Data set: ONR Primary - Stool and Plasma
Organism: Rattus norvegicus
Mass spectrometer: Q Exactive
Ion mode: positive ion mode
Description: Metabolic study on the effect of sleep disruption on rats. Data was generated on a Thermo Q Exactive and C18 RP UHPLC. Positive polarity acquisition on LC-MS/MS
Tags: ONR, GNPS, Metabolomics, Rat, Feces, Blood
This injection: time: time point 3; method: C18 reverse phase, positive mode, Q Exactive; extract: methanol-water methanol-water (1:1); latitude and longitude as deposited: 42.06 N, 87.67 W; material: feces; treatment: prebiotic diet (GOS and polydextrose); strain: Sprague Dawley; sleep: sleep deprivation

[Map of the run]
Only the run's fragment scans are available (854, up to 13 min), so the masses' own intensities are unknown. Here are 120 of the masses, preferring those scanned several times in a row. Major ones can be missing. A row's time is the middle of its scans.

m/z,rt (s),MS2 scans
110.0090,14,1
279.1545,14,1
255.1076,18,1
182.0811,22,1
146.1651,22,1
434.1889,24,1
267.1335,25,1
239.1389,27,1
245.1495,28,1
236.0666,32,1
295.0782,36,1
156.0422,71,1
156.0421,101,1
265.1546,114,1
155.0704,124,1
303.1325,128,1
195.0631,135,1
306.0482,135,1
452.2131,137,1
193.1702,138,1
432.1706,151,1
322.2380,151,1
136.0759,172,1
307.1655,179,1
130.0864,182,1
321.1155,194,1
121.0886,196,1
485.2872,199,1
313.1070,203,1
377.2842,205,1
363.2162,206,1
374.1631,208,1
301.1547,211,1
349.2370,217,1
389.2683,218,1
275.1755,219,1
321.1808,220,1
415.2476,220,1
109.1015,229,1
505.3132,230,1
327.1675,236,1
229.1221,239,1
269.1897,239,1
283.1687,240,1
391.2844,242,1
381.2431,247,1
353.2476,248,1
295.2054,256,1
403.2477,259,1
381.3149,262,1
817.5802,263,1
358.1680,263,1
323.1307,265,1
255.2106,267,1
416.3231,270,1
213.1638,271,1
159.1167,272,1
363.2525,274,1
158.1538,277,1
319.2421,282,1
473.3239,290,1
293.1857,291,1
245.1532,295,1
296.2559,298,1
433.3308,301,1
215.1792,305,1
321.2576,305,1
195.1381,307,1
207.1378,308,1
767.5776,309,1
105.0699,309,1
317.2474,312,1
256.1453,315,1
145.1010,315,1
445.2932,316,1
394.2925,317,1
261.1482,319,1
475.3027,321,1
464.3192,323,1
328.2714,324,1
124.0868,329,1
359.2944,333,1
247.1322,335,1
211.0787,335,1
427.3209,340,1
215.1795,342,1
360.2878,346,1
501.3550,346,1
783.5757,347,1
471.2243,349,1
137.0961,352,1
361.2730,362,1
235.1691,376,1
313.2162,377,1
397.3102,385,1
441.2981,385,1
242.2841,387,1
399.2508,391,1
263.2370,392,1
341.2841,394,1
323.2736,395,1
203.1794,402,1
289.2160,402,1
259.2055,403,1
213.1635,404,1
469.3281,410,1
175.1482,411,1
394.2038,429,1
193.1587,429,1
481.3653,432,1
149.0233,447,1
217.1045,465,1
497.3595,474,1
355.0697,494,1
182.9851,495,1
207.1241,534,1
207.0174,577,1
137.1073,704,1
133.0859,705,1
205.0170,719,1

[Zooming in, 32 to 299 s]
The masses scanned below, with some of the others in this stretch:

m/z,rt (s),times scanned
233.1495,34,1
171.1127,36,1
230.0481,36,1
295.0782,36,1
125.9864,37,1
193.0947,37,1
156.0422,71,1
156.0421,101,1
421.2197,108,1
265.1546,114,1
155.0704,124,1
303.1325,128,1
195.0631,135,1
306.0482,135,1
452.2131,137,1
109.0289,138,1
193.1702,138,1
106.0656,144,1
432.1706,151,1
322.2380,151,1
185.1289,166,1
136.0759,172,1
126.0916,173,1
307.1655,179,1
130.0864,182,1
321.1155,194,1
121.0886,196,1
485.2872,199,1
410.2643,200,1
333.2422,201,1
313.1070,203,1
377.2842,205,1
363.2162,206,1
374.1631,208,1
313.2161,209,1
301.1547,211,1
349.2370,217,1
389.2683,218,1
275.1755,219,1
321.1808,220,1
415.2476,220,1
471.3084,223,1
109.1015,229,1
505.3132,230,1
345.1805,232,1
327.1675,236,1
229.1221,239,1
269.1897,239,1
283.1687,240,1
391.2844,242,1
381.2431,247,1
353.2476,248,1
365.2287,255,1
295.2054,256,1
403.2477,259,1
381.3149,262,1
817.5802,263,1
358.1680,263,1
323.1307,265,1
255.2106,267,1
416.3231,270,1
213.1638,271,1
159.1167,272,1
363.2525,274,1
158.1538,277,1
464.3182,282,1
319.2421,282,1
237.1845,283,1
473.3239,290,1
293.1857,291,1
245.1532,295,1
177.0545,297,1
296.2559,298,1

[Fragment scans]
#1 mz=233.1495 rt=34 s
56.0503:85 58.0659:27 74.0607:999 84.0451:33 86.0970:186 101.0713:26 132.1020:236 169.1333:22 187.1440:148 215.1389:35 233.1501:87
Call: C10H21N2O4+; most likely C10H20N2O4 as [M+H]+. No structure assigned. Estimated probability 0.99. Class: Carboxylic acids and derivatives.
Fragment ions:
m/z 233.1501 C10H21N2O4+ precursor
m/z 187.1440 C9H19N2O2+
m/z 132.1020 C6H14NO2+
m/z 86.0970 C5H12N+
m/z 74.0607 C3H8NO+
m/z 56.0503 C3H6N+

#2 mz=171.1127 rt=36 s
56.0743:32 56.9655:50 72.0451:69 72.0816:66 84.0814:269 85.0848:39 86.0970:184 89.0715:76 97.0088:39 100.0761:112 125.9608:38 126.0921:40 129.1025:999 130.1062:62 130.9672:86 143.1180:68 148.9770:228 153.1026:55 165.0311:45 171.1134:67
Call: C8H15N2O2+; most likely C8H14N2O2 as [M+H]+. No structure assigned. Estimated probability 0.78.
Fragment ions:
m/z 171.1134 C8H15N2O2+ precursor
m/z 153.1026 C8H13N2O+
m/z 143.1180 C7H15N2O+
m/z 129.1025 C6H13N2O+
m/z 126.0921 C7H12NO+
m/z 100.0761 C5H10NO+
m/z 89.0715 C3H9N2O+
m/z 86.0970 C5H12N+
m/z 84.0814 C5H10N+
m/z 72.0816 C4H10N+
m/z 72.0451 C3H6NO+

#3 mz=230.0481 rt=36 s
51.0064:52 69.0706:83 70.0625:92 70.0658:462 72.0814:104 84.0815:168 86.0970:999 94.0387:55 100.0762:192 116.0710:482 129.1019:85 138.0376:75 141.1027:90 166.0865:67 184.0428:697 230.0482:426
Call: C9H12NO4S+; most likely C9H11NO4S as [M+H]+. No structure assigned. Estimated probability 0.74. Class: Carboxylic acids and derivatives. This scan alone may not settle the call.
Chance of each structure for C9H11NO4S [M+H]+:
CC1=C(C)C(=O)N(C(CS)C(=O)O)C1=O (in silico) 0.06
CC1=C(O)C(=O)C2(C)SCC(C(=O)O)N12 0.04
none of these 0.90
Fragment ions:
m/z 230.0482 C9H12NO4S+ precursor
m/z 184.0428 C8H10NO2S+
m/z 166.0865 C9H12NO2+
m/z 138.0376 C7H8NS+
m/z 116.0710 C5H10NO2+
m/z 100.0762 C5H10NO+
m/z 84.0815 C5H10N+
m/z 70.0658 C4H8N+
m/z 69.0706 C5H9+

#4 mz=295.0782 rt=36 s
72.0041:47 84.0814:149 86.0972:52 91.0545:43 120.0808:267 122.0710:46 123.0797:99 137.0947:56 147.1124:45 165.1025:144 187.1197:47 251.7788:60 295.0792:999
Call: Tentative composition C10H19N2O4S2+. This spectrum alone may not be enough to confirm it. Estimated probability 0.52.
Chance of each structure for C10H18N2O4S2 [M+H]+:
CCC(C)C1=NC(C(=O)NCCS(=O)(=O)O)CS1 0.21
none of these 0.79
Fragment ions:
m/z 295.0792 C10H19N2O4S2+ precursor
m/z 165.1025 C9H13N2O+
m/z 147.1124 C6H15N2O2+
m/z 120.0808 C8H10N+
m/z 91.0545 C7H7+
m/z 86.0972 C5H12N+
m/z 84.0814 C5H10N+

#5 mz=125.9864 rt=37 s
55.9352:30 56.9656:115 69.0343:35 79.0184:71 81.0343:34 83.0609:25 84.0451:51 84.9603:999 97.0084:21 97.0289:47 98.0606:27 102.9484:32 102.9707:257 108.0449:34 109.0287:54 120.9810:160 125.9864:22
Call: Reads as calcium adduct ion (CaC3H4NO2+). Estimated probability 0.65.

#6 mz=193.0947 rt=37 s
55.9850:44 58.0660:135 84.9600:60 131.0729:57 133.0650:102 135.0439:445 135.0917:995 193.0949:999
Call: Comes out with scan 2, and together they fit one molecule, C8H14N2O2, as [M+H]+ there and [M+Na]+ here. The ion is then C8H14N2NaO2+.
Fragment ions:
m/z 193.0949 C8H14N2NaO2+ precursor
m/z 135.0917 C8H11N2+
m/z 58.0660 C3H8N+

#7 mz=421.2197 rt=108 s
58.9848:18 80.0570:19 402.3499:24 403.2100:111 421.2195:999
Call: Tentative composition C21H34NaO7+. Estimated probability 0.88.
Fragment ions:
m/z 421.2195 C21H34NaO7+ precursor
m/z 403.2100 C21H32NaO6+

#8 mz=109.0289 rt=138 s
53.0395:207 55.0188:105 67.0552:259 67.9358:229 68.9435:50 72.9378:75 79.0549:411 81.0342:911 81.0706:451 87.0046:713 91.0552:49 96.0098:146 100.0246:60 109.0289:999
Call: [M+H-H2O]+ of C6H6O3; best candidate, uncertain: 5-Hydroxymethyl-2-furancarboxaldehyde, O=Cc1ccc(CO)o1.

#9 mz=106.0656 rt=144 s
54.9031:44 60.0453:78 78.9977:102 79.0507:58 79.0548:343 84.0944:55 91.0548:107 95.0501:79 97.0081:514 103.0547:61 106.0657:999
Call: Neutral losses: HCN to 79.0548. Low-mass fragments fit 91.0548 C7H7+, 79.0548 C6H7+.

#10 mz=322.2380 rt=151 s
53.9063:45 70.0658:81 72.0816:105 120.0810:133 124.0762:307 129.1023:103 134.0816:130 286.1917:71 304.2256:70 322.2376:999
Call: C19H32NO3+; most likely C19H31NO3 as [M+H]+. No structure assigned. Estimated probability 0.85.
Fragment ions:
m/z 322.2376 C19H32NO3+ precursor
m/z 134.0816 C5H12NO3+
m/z 124.0762 C7H10NO+
m/z 120.0810 C8H10N+
m/z 72.0816 C4H10N+
m/z 70.0658 C4H8N+

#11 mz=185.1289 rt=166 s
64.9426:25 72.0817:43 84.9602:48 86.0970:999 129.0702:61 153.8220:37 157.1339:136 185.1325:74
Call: Tentative composition C9H17N2O2+. This scan alone may not settle the call. Estimated probability 0.83.
Fragment ions:
m/z 157.1339 C8H17N2O+
m/z 86.0970 C5H12N+
m/z 72.0817 C4H10N+

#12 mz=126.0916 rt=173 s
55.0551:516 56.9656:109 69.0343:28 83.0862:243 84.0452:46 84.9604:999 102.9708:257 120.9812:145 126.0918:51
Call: Composition C7H12NO+; not identified further. Some main peaks are unassigned, so the spectrum may be mixed.

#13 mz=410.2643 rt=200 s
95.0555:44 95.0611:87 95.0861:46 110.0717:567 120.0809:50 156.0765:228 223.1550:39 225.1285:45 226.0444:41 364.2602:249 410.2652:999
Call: C21H36N3O5+; most likely C21H35N3O5 as [M+H]+. No structure assigned. Estimated probability 0.89. Class: Carboxylic acids and derivatives.
Chance of each structure for C21H35N3O5 [M+H]+:
O=C(O)CCCCCCCCCCCCCC(=O)NC(Cc1cnc[nH]1)C(=O)O (in silico) 0.19
none of these 0.81
Fragment ions:
m/z 410.2652 C21H36N3O5+ precursor
m/z 364.2602 C20H34N3O3+
m/z 225.1285 C16H17O+
m/z 223.1550 C10H23O5+
m/z 156.0765 C6H10N3O2+
m/z 120.0809 C8H10N+
m/z 110.0717 C5H8N3+
m/z 95.0861 C7H11+
m/z 95.0611 C5H7N2+

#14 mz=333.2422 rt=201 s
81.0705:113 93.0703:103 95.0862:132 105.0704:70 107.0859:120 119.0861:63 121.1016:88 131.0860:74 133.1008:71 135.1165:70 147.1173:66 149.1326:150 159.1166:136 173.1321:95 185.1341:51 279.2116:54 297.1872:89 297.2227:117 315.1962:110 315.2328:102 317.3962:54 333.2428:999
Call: C21H33O3+; most likely C21H32O3 as [M+H]+. No structure assigned. Estimated probability 0.88.
Chance of each structure for C21H32O3 [M+H]+:
CC12CCC3C(CCC4CC(O)CCC43C)C1CC=C2C(=O)CO (in silico) 0.10
Alfaxalone, CC(=O)C1CCC2C3CCC4CC(O)CCC4(C)C3C(=O)CC12C 0.07
CC(=O)C1=CC(O)C2C3CCC4CC(O)CCC4(C)C3CCC12C 0.06
CC(=O)C1CC2C3CCC4CC(O)CCC4(C)C3CCC2(C)C1=O 0.04
CC(=O)C12OC1CC1C3CCC4CC(O)CCC4(C)C3CCC12C 0.03
none of these 0.70
Fragment ions:
m/z 333.2428 C21H33O3+ precursor
m/z 315.2328 C21H31O2+
m/z 297.2227 C21H29O+
m/z 279.2116 C21H27+
m/z 173.1321 C13H17+
m/z 159.1166 C12H15+
m/z 149.1326 C11H17+
m/z 147.1173 C11H15+
m/z 135.1165 C10H15+
m/z 133.1008 C10H13+
m/z 131.0860 C10H11+
m/z 121.1016 C9H13+
m/z 119.0861 C9H11+
m/z 107.0859 C8H11+
m/z 105.0704 C8H9+
m/z 95.0862 C7H11+
m/z 93.0703 C7H9+
m/z 81.0705 C6H9+

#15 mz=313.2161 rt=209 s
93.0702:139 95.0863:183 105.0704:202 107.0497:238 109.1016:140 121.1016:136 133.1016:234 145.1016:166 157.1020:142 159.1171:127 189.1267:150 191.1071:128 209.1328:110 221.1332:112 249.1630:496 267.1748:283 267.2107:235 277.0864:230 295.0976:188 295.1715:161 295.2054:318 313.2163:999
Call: Composition C21H29O2+; not identified further. Estimated probability 1.00.
Chance of each structure:
Alfadolone, CC12CC(=O)C3C(CCC4CC(O)CCC43C)C1CCC2C(=O)CO as [M+H-2H2O]+ 0.08
Bezisterim, C#CC1(O)CCC2C3C(O)C=C4CC(O)CCC4(C)C3CCC21C as [M+H-H2O]+ 0.08
Dehydroepiandrosterone acetate, CC(=O)OC1CCC2(C)C(=CCC3C4CCC(=O)C4(C)CCC32)C1 as [M+H-H2O]+ 0.06
11alpha,12alpha-Epoxy-5beta-pregnane-3,20-dione, CC(=O)C1CCC2C3CCC4CC(=O)CCC4(C)C3C3OC3C12C as [M+H-H2O]+ 0.05
CC12CCC3C(CCC4CC(CC(=O)O)=CCC43C)C1CCC2=O as [M+H-H2O]+ 0.04
none of these 0.69
Fragment ions:
m/z 313.2163 C21H29O2+ precursor
m/z 295.2054 C21H27O+
m/z 267.2107 C20H27+
m/z 267.1748 C19H23O+
m/z 209.1328 C16H17+
m/z 191.1071 C12H15O2+
m/z 159.1171 C12H15+
m/z 157.1020 C12H13+
m/z 145.1016 C11H13+
m/z 133.1016 C10H13+
m/z 121.1016 C9H13+
m/z 109.1016 C8H13+
m/z 107.0497 C7H7O+
m/z 105.0704 C8H9+
m/z 95.0863 C7H11+
m/z 93.0702 C7H9+

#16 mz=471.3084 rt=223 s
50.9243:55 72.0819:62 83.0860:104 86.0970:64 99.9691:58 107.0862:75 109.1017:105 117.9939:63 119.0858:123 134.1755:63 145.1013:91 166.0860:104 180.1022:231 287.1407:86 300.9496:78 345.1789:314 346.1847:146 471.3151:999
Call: Low-mass fragments fit 145.1013 C11H13+, 119.0858 C9H11+, 109.1017 C8H13+, 107.0862 C8H11+, 86.0970 C5H12N+, 83.0860 C6H11+.

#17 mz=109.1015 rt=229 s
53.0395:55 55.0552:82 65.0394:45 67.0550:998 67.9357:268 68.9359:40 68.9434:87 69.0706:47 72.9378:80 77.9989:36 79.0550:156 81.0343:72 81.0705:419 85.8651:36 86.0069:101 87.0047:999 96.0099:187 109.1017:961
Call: Composition C8H13+; not identified further. Estimated probability 1.00.
Fragment ions:
m/z 109.1017 C8H13+ precursor
m/z 81.0705 C6H9+
m/z 79.0550 C6H7+
m/z 69.0706 C5H9+
m/z 67.0550 C5H7+
m/z 65.0394 C5H5+
m/z 55.0552 C4H7+
m/z 53.0395 C4H5+

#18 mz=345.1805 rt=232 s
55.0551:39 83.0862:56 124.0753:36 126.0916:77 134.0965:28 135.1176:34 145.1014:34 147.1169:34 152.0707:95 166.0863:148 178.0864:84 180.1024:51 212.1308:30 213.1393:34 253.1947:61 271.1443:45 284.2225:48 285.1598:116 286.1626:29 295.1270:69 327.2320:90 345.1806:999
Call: Tentative composition C19H25N2O4+. This spectrum alone may not be enough to confirm it. Estimated probability 0.70.
Fragment ions:
m/z 345.1806 C19H25N2O4+ precursor
m/z 285.1598 C17H21N2O2+
m/z 271.1443 C16H19N2O2+
m/z 213.1393 C14H17N2+
m/z 212.1308 C14H16N2+•
m/z 180.1024 C10H14NO2+
m/z 178.0864 C10H12NO2+
m/z 166.0863 C9H12NO2+
m/z 152.0707 C8H10NO2+
m/z 147.1169 C11H15+
m/z 145.1014 C11H13+
m/z 135.1176 C10H15+
m/z 134.0965 C9H12N+
m/z 126.0916 C7H12NO+
m/z 124.0753 C7H10NO+
m/z 83.0862 C6H11+
m/z 55.0551 C4H7+

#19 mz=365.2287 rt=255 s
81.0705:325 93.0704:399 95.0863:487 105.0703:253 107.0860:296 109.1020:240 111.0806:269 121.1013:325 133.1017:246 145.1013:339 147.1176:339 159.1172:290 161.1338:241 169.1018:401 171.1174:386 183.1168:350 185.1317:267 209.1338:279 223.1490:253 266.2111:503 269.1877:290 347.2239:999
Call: Low-mass fragments fit 171.1174 C13H15+, 169.1018 C13H13+, 159.1172 C12H15+, 147.1176 C11H15+, 145.1013 C11H13+, 133.1017 C10H13+, 121.1013 C9H13+, 111.0806 C7H11O+, 109.1020 C8H13+, 107.0860 C8H11+, 105.0703 C8H9+, 95.0863 C7H11+, 93.0704 C7H9+, 81.0705 C6H9+.

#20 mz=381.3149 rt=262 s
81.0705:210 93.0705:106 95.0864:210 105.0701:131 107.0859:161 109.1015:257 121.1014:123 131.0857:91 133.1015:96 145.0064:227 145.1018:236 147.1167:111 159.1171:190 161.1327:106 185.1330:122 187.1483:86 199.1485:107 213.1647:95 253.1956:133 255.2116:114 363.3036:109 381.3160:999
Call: Composition C27H41O+; not identified further. Estimated probability 0.91. Class: Steroids and steroid derivatives.
Chance of each structure:
CC(C=CC1CC1C)C1CCC2C3=CC=C4CC(O)CCC4(C)C3CCC21C as [M+H]+ 0.05
C=C(C)CC=CC(C)C1CCC2C3=CC=C4CC(O)CCC4(C)C3CCC21C as [M+H]+ 0.05
Secalciferol, C=C1CCC(O)CC1=CC=C1CCCC2(C)C1CCC2C(C)CCC(O)C(C)(C)O as [M+H-2H2O]+ 0.04
CC(CCC(O)C(C)(C)O)C1CCC2C3=CC=C4CC(O)CCC4(C)C3CCC21C as [M+H-2H2O]+ 0.04
none of these 0.82
Fragment ions:
m/z 381.3160 C27H41O+ precursor
m/z 255.2116 C19H27+
m/z 253.1956 C19H25+
m/z 213.1647 C16H21+
m/z 199.1485 C15H19+
m/z 187.1483 C14H19+
m/z 185.1330 C14H17+
m/z 161.1327 C12H17+
m/z 159.1171 C12H15+
m/z 147.1167 C11H15+
m/z 145.1018 C11H13+
m/z 133.1015 C10H13+
m/z 131.0857 C10H11+
m/z 121.1014 C9H13+
m/z 109.1015 C8H13+
m/z 107.0859 C8H11+
m/z 105.0701 C8H9+
m/z 95.0864 C7H11+
m/z 93.0705 C7H9+
m/z 81.0705 C6H9+

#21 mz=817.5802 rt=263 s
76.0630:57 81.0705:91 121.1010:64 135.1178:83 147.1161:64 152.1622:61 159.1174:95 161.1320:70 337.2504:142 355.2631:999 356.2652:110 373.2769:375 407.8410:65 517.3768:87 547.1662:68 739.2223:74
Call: [2M+H]+ of C24H40O5; probably cholic acid, CC(CCC(=O)O)C1CCC2C3C(O)CC4CC(O)CCC4(C)C3CC(O)C12C or a near isomer. This ion alone may not settle the call. Estimated probability 0.77.
Fragment ions:
m/z 355.2631 C24H35O2+
m/z 161.1320 C12H17+
m/z 159.1174 C12H15+
m/z 135.1178 C10H15+
m/z 121.1010 C9H13+
m/z 81.0705 C6H9+

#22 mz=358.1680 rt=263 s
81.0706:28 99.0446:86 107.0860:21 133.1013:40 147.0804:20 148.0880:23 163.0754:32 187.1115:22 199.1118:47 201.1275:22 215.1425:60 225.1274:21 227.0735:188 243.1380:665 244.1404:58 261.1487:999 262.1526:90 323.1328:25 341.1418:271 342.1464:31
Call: C17H28NO5S+; most likely C17H24O5S as [M+NH4]+. No structure assigned. Estimated probability 0.97.
Fragment ions:
m/z 341.1418 C17H25O5S+
m/z 261.1487 C16H21O3+
m/z 243.1380 C16H19O2+
m/z 227.0735 C11H15O3S+
m/z 199.1118 C14H15O+
m/z 133.1013 C10H13+
m/z 99.0446 C5H7O2+

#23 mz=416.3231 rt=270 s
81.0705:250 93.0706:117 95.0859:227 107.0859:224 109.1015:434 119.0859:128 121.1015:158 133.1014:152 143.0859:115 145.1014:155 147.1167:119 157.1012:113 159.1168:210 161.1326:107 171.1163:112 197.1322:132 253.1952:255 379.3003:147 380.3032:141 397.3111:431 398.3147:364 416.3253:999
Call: Tentative composition C27H43O3+. What was isolated is the M+1 isotope of that ion. Estimated probability 0.72.

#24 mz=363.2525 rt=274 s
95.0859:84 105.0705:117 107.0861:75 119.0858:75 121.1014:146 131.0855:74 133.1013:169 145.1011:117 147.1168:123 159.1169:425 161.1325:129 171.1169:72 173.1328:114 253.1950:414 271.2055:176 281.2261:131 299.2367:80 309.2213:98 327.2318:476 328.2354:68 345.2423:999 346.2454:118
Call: Level 3: related to the [M+H-2H2O]+ ion of Varanic acid, CC(CCC(O)C(C)C(=O)O)C1CCC2C3C(O)CC4CC(O)CCC4(C)C3CC(O)C12C, with -C5H8 (-68.0626 Da). That gives C22H35O4+. The scaffold is a hypothesis.
Fragment ions:
m/z 345.2423 C22H33O3+
m/z 327.2318 C22H31O2+
m/z 281.2261 C21H29+
m/z 271.2055 C19H27O+
m/z 253.1950 C19H25+
m/z 173.1328 C13H17+
m/z 171.1169 C13H15+
m/z 161.1325 C12H17+
m/z 159.1169 C12H15+
m/z 147.1168 C11H15+
m/z 145.1011 C11H13+
m/z 133.1013 C10H13+
m/z 131.0855 C10H11+
m/z 121.1014 C9H13+
m/z 119.0858 C9H11+
m/z 107.0861 C8H11+
m/z 105.0705 C8H9+

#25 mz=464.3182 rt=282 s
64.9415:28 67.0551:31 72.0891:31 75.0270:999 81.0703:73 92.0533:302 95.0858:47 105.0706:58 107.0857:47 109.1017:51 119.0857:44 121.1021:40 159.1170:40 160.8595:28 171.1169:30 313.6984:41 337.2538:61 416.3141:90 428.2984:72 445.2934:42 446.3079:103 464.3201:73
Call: Composition C27H46NO3S+; not identified further. Estimated probability 0.96. Class: Steroids and steroid derivatives.
Fragment ions:
m/z 464.3201 C27H46NO3S+ precursor
m/z 428.2984 C27H42NOS+
m/z 337.2538 C24H33O+
m/z 159.1170 C12H15+
m/z 121.1021 C9H13+
m/z 119.0857 C9H11+
m/z 109.1017 C8H13+
m/z 107.0857 C8H11+
m/z 105.0706 C8H9+
m/z 95.0858 C7H11+
m/z 92.0533 C3H10NS+
m/z 81.0703 C6H9+
m/z 75.0270 C3H7S+

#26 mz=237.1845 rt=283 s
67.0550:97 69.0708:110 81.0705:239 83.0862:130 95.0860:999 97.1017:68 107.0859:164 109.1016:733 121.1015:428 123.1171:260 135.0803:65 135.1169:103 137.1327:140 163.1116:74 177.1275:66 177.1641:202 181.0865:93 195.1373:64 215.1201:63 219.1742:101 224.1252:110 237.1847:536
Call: C15H25O2+; most likely C15H24O2 as [M+H]+. No structure assigned. Estimated probability 0.70.
Chance of each structure for C15H24O2 [M+H]+:
farnesoic acid, CC(C)=CCCC(C)=CCCC(C)=CC(=O)O 0.09
Sanghuanglin, C=C1CCCC(C)(C)C1CCC(C)=CC(=O)O 0.05
none of these 0.86
Fragment ions:
m/z 237.1847 C15H25O2+ precursor
m/z 219.1742 C15H23O+
m/z 177.1641 C13H21+
m/z 177.1275 C12H17O+
m/z 163.1116 C11H15O+
m/z 137.1327 C10H17+
m/z 135.1169 C10H15+
m/z 135.0803 C9H11O+
m/z 123.1171 C9H15+
m/z 121.1015 C9H13+
m/z 109.1016 C8H13+
m/z 107.0859 C8H11+
m/z 97.1017 C7H13+
m/z 95.0860 C7H11+
m/z 83.0862 C6H11+
m/z 81.0705 C6H9+
m/z 69.0708 C5H9+
m/z 67.0550 C5H7+

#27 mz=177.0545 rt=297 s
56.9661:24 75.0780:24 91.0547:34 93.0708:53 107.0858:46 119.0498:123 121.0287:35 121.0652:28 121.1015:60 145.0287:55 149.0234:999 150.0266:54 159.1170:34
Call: Composition C10H9O3+; not identified further. Estimated probability 0.96.
Fragment ions:
m/z 149.0234 C8H5O3+
m/z 145.0287 C9H5O2+
m/z 119.0498 C8H7O+
m/z 93.0708 C7H9+

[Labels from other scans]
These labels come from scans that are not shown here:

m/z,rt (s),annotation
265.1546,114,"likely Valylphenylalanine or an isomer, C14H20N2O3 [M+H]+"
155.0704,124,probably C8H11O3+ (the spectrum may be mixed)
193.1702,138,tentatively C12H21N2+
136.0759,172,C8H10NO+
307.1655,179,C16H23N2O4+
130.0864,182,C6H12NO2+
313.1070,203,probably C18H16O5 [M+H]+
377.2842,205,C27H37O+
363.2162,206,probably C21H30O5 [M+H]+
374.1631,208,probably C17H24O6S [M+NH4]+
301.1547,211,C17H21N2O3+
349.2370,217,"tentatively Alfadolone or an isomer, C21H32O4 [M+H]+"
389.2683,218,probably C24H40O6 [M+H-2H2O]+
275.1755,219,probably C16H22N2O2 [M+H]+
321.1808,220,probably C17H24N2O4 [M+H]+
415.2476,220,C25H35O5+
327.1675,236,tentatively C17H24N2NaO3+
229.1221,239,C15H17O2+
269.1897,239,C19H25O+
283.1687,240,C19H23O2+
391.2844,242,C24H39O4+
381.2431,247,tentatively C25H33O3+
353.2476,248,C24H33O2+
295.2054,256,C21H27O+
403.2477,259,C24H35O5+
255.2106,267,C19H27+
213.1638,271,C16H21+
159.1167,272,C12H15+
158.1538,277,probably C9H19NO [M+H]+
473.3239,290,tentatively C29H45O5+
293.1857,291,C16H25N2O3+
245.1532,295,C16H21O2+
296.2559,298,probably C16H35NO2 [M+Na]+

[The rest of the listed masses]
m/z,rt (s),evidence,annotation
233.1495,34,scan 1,probably C10H20N2O4 [M+H]+
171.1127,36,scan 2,probably C8H14N2O2 [M+H]+
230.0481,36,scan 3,probably C9H11NO4S [M+H]+
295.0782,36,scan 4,tentatively C10H19N2O4S2+
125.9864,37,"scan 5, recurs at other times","probably a calcium adduct ion (perhaps background, or a peak's tail)"
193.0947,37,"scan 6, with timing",probably [M+Na]+ of the molecule that gives 171.1127 (C8H14N2O2)
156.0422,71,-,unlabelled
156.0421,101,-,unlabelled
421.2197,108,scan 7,tentatively C21H34NaO7+
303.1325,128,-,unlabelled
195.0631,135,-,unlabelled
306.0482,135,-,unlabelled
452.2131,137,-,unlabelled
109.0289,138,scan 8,"tentatively 5-Hydroxymethyl-2-furancarboxaldehyde, C6H6O3 [M+H-H2O]+"
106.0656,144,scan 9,unlabelled
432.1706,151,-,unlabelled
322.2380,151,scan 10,probably C19H31NO3 [M+H]+
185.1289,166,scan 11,tentatively C9H17N2O2+
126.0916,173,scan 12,probably C7H12NO+ (the spectrum may be mixed)
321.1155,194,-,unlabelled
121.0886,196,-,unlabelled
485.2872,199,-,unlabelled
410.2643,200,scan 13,probably C21H35N3O5 [M+H]+
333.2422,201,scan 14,probably C21H32O3 [M+H]+
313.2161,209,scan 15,C21H29O2+
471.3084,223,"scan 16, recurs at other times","unlabelled (perhaps background, or a peak's tail)"
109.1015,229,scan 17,C8H13+
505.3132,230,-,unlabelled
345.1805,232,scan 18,tentatively C19H25N2O4+
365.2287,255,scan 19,unlabelled
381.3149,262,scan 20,C27H41O+
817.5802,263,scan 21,"likely cholic acid or an isomer, C24H40O5 [2M+H]+"
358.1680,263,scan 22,probably C17H24O5S [M+NH4]+
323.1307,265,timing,probably [M+H-H2O]+ of the molecule that gives 358.1680 (C17H24O5S)
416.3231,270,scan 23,perhaps an isotope peak of C27H43O3+
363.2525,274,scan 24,C22H35O4+
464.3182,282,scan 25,C27H46NO3S+
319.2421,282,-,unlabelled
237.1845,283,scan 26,probably C15H24O2 [M+H]+
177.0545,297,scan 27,C10H9O3+

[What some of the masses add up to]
- At 36 s, 2 masses probably come from one molecule, C8H14N2O2: 171.1127 [M+H]+ and 193.0947 [M+Na]+.
- At 263 s, 2 masses probably come from one molecule, C17H24O5S: 358.1680 [M+NH4]+ and 323.1307 [M+H-H2O]+.